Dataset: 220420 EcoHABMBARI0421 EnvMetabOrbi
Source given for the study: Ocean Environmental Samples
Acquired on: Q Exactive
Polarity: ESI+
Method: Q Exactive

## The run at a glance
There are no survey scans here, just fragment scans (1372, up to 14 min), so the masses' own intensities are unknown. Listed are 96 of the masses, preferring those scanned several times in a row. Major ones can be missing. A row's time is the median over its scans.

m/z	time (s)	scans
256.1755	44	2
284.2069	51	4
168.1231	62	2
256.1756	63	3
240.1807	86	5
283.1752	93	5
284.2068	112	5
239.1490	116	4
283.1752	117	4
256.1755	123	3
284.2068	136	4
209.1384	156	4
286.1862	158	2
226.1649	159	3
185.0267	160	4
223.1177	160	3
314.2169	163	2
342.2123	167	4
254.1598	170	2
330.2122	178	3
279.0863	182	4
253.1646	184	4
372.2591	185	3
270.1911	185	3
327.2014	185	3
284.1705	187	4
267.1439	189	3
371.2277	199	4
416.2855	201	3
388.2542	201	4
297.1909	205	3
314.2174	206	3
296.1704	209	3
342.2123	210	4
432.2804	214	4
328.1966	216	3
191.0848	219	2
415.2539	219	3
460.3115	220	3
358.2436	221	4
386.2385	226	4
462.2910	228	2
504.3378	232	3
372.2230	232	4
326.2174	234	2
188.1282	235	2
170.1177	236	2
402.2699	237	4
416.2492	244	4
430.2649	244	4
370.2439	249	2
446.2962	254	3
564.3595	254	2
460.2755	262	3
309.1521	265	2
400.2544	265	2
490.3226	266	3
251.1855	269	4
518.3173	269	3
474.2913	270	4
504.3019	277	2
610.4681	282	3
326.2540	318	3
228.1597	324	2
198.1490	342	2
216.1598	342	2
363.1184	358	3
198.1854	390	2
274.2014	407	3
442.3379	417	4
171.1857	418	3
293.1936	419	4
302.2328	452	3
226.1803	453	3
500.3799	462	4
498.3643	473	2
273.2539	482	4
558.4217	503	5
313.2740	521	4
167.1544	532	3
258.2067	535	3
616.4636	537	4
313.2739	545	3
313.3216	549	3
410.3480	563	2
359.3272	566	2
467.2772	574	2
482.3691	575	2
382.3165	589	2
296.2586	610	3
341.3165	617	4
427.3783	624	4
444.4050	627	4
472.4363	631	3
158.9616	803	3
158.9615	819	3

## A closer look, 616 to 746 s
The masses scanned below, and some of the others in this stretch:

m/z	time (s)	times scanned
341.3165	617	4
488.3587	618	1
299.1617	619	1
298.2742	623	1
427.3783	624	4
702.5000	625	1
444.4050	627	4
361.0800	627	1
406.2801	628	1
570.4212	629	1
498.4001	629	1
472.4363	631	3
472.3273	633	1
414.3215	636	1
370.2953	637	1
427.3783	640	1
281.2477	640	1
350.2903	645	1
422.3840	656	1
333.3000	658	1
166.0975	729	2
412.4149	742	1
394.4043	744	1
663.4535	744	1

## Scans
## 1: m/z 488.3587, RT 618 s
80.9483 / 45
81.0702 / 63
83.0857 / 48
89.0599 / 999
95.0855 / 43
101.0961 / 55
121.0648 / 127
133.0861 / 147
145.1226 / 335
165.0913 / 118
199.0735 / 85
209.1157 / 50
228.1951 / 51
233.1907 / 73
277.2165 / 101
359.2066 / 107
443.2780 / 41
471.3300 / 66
Likely formula C26H46O7 ([M+NH4]+, ion C26H50NO7+).
Peak assignments:
m/z 359.2066 C18H31O7+
m/z 233.1907 C16H25O+
m/z 228.1951 C13H26NO2+
m/z 165.0913 C10H13O2+
m/z 145.1226 C8H17O2+
m/z 121.0648 C8H9O+
m/z 101.0961 C6H13O+
m/z 95.0855 C7H11+
m/z 83.0857 C6H11+
m/z 81.0702 C6H9+

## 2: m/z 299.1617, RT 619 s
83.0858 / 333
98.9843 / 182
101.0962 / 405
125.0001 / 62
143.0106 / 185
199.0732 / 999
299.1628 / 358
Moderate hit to Bis(2-butoxyethyl) hydrogen phosphate, CCCCOCCOP(=O)(O)OCCOCCCC; C12H27O6P as [M+H]+. The formula is firmer than the structure.
Peak assignments:
m/z 299.1628 precursor
m/z 199.0732 C6H16O5P+
m/z 143.0106 C2H8O5P+
m/z 101.0962 C6H13O+
m/z 98.9843 H4O4P+
m/z 83.0858 C6H11+

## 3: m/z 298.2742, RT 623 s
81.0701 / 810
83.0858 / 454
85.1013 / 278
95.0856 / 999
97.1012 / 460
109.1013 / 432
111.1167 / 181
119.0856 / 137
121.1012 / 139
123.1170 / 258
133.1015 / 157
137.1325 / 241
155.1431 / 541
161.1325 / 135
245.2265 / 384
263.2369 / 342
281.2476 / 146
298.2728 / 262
The ion is C18H36NO2+.
Peak assignments:
m/z 298.2728 precursor
m/z 281.2476 C18H33O2+
m/z 263.2369 C18H31O+
m/z 245.2265 C18H29+
m/z 161.1325 C12H17+
m/z 155.1431 C10H19O+
m/z 137.1325 C10H17+
m/z 133.1015 C10H13+
m/z 123.1170 C9H15+
m/z 121.1012 C9H13+
m/z 119.0856 C9H11+
m/z 111.1167 C8H15+
m/z 109.1013 C8H13+
m/z 97.1012 C7H13+
m/z 95.0856 C7H11+
m/z 85.1013 C6H13+
m/z 83.0858 C6H11+
m/z 81.0701 C6H9+

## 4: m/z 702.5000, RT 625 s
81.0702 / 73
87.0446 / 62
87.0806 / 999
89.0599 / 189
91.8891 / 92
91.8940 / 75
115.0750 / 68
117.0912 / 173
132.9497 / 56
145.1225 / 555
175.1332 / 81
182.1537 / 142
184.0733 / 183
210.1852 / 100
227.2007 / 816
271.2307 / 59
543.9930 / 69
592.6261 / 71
Likely formula C34H68O13 ([M+NH4]+, ion C34H72NO13+).
Peak assignments:
m/z 227.2007 C14H27O2+
m/z 210.1852 C13H24NO+
m/z 182.1537 C11H20NO+
m/z 175.1332 C9H19O3+
m/z 145.1225 C8H17O2+
m/z 117.0912 C6H13O2+
m/z 115.0750 C6H11O2+
m/z 89.0599 C4H9O2+
m/z 87.0806 C5H11O+
m/z 87.0446 C4H7O2+
m/z 81.0702 C6H9+
Ranked candidates for C34H68O13 [M+NH4]+:
CCCCCCCCCCCC(=O)OCCOCCOCCOCCOCCOCCOCCOCCOCCOCCOCCO (0.41)
other (0.59)

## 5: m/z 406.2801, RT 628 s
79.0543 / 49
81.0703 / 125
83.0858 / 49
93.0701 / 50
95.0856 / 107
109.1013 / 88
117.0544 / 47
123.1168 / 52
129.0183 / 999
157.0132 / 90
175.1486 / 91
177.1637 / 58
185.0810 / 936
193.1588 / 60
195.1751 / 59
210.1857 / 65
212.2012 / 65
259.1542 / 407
Likely formula C20H36O7 ([M+NH4]+, ion C20H40NO7+). Class: Carboxylic acids and derivatives.
Peak assignments:
m/z 259.1542 C13H23O5+
m/z 212.2012 C13H26NO+
m/z 210.1857 C13H24NO+
m/z 195.1751 C13H23O+
m/z 193.1588 C13H21O+
m/z 185.0810 C9H13O4+
m/z 177.1637 C13H21+
m/z 175.1486 C13H19+
m/z 157.0132 C6H5O5+
m/z 129.0183 C5H5O4+
m/z 123.1168 C9H15+
m/z 117.0544 C5H9O3+
m/z 109.1013 C8H13+
m/z 95.0856 C7H11+
m/z 93.0701 C7H9+
m/z 83.0858 C6H11+
m/z 81.0703 C6H9+
m/z 79.0543 C6H7+
Ranked candidates for C20H36O7 [M+NH4]+:
CCCCCCOC(=O)C(O)(CC(=O)OCCCC)CC(=O)OCCCC (0.28)
CCCCCCOC(=O)CC(O)(CC(=O)OCCCC)C(=O)OCCCC (in silico) (0.15)
tributyl 2-ethoxypropane-1,2,3-tricarboxylate, CCCCOC(=O)CC(CC(=O)OCCCC)(OCC)C(=O)OCCCC (0.04)
other (0.53)

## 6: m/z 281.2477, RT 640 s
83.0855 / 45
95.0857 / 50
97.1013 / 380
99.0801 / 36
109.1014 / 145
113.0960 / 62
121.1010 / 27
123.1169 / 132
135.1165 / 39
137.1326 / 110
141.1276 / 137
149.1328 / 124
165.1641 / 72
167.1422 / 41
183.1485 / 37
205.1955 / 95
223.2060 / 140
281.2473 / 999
The ion is C18H33O2+.
Peak assignments:
m/z 281.2473 precursor
m/z 223.2060 C15H27O+
m/z 205.1955 C15H25+
m/z 165.1641 C12H21+
m/z 149.1328 C11H17+
m/z 141.1276 C9H17O+
m/z 137.1326 C10H17+
m/z 135.1165 C10H15+
m/z 123.1169 C9H15+
m/z 121.1010 C9H13+
m/z 113.0960 C7H13O+
m/z 109.1014 C8H13+
m/z 99.0801 C6H11O+
m/z 97.1013 C7H13+
m/z 95.0857 C7H11+
m/z 83.0855 C6H11+

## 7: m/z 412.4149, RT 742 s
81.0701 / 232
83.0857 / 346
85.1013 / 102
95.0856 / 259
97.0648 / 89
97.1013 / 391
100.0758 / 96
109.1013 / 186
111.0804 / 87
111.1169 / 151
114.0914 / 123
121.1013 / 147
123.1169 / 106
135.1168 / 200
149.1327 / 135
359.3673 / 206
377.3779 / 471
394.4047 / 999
Likely formula C26H53NO2 ([M+H]+, ion C26H54NO2+).
Peak assignments:
m/z 394.4047 C26H52NO+
m/z 377.3779 C26H49O+
m/z 359.3673 C26H47+
m/z 149.1327 C11H17+
m/z 135.1168 C10H15+
m/z 123.1169 C9H15+
m/z 121.1013 C9H13+
m/z 114.0914 C6H12NO+
m/z 111.1169 C8H15+
m/z 111.0804 C7H11O+
m/z 109.1013 C8H13+
m/z 100.0758 C5H10NO+
m/z 97.1013 C7H13+
m/z 97.0648 C6H9O+
m/z 95.0856 C7H11+
m/z 85.1013 C6H13+
m/z 83.0857 C6H11+
m/z 81.0701 C6H9+

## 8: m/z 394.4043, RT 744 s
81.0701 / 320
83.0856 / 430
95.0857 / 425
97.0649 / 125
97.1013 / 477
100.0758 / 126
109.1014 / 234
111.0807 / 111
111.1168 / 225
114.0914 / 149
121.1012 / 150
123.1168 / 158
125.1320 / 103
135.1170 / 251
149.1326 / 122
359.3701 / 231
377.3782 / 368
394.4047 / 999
Elutes with scan 7, and together they fit one molecule, C26H53NO2, as [M+H]+ there and [M+H-H2O]+ here. That would make the ion C26H52NO+.
Peak assignments:
m/z 394.4047 precursor
m/z 377.3782 C26H49O+
m/z 149.1326 C11H17+
m/z 135.1170 C10H15+
m/z 125.1320 C9H17+
m/z 123.1168 C9H15+
m/z 121.1012 C9H13+
m/z 114.0914 C6H12NO+
m/z 111.1168 C8H15+
m/z 111.0807 C7H11O+
m/z 109.1014 C8H13+
m/z 100.0758 C5H10NO+
m/z 97.1013 C7H13+
m/z 97.0649 C6H9O+
m/z 95.0857 C7H11+
m/z 83.0856 C6H11+
m/z 81.0701 C6H9+

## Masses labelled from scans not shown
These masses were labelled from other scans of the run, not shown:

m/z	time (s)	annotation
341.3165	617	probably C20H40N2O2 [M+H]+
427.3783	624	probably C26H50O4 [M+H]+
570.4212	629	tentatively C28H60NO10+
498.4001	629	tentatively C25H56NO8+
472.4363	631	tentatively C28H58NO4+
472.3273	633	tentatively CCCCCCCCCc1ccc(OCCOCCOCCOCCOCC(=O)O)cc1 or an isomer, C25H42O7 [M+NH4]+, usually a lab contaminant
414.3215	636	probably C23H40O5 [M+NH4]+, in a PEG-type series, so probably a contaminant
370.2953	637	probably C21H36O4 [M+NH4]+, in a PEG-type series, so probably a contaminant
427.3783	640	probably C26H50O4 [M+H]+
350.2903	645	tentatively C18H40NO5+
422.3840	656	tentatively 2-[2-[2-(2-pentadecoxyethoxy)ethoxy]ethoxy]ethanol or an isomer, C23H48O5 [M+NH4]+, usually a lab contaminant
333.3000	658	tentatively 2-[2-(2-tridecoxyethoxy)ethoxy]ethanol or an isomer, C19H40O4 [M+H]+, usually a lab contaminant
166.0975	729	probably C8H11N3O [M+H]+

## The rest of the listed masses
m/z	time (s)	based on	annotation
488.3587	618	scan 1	probably C26H46O7 [M+NH4]+
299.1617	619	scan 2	tentatively Bis(2-butoxyethyl) hydrogen phosphate or an isomer, C12H27O6P [M+H]+, usually a lab contaminant
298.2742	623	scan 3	C18H36NO2+
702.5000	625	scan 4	probably C34H68O13 [M+NH4]+
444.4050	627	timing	probably [M+NH4]+ of the molecule that gives 427.3783 (C26H50O4)
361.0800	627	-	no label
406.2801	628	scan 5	probably C20H36O7 [M+NH4]+
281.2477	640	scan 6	C18H33O2+
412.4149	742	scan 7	probably C26H53NO2 [M+H]+
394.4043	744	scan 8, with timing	probably [M+H-H2O]+ of the molecule that gives 412.4149 (C26H53NO2)
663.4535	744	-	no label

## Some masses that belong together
- At 624 s, 2 masses probably come from one molecule, C26H50O4: 427.3783 [M+H]+ and 444.4050 [M+NH4]+.
- At 742 s, 2 masses probably come from one molecule, C26H53NO2: 412.4149 [M+H]+ and 394.4043 [M+H-H2O]+.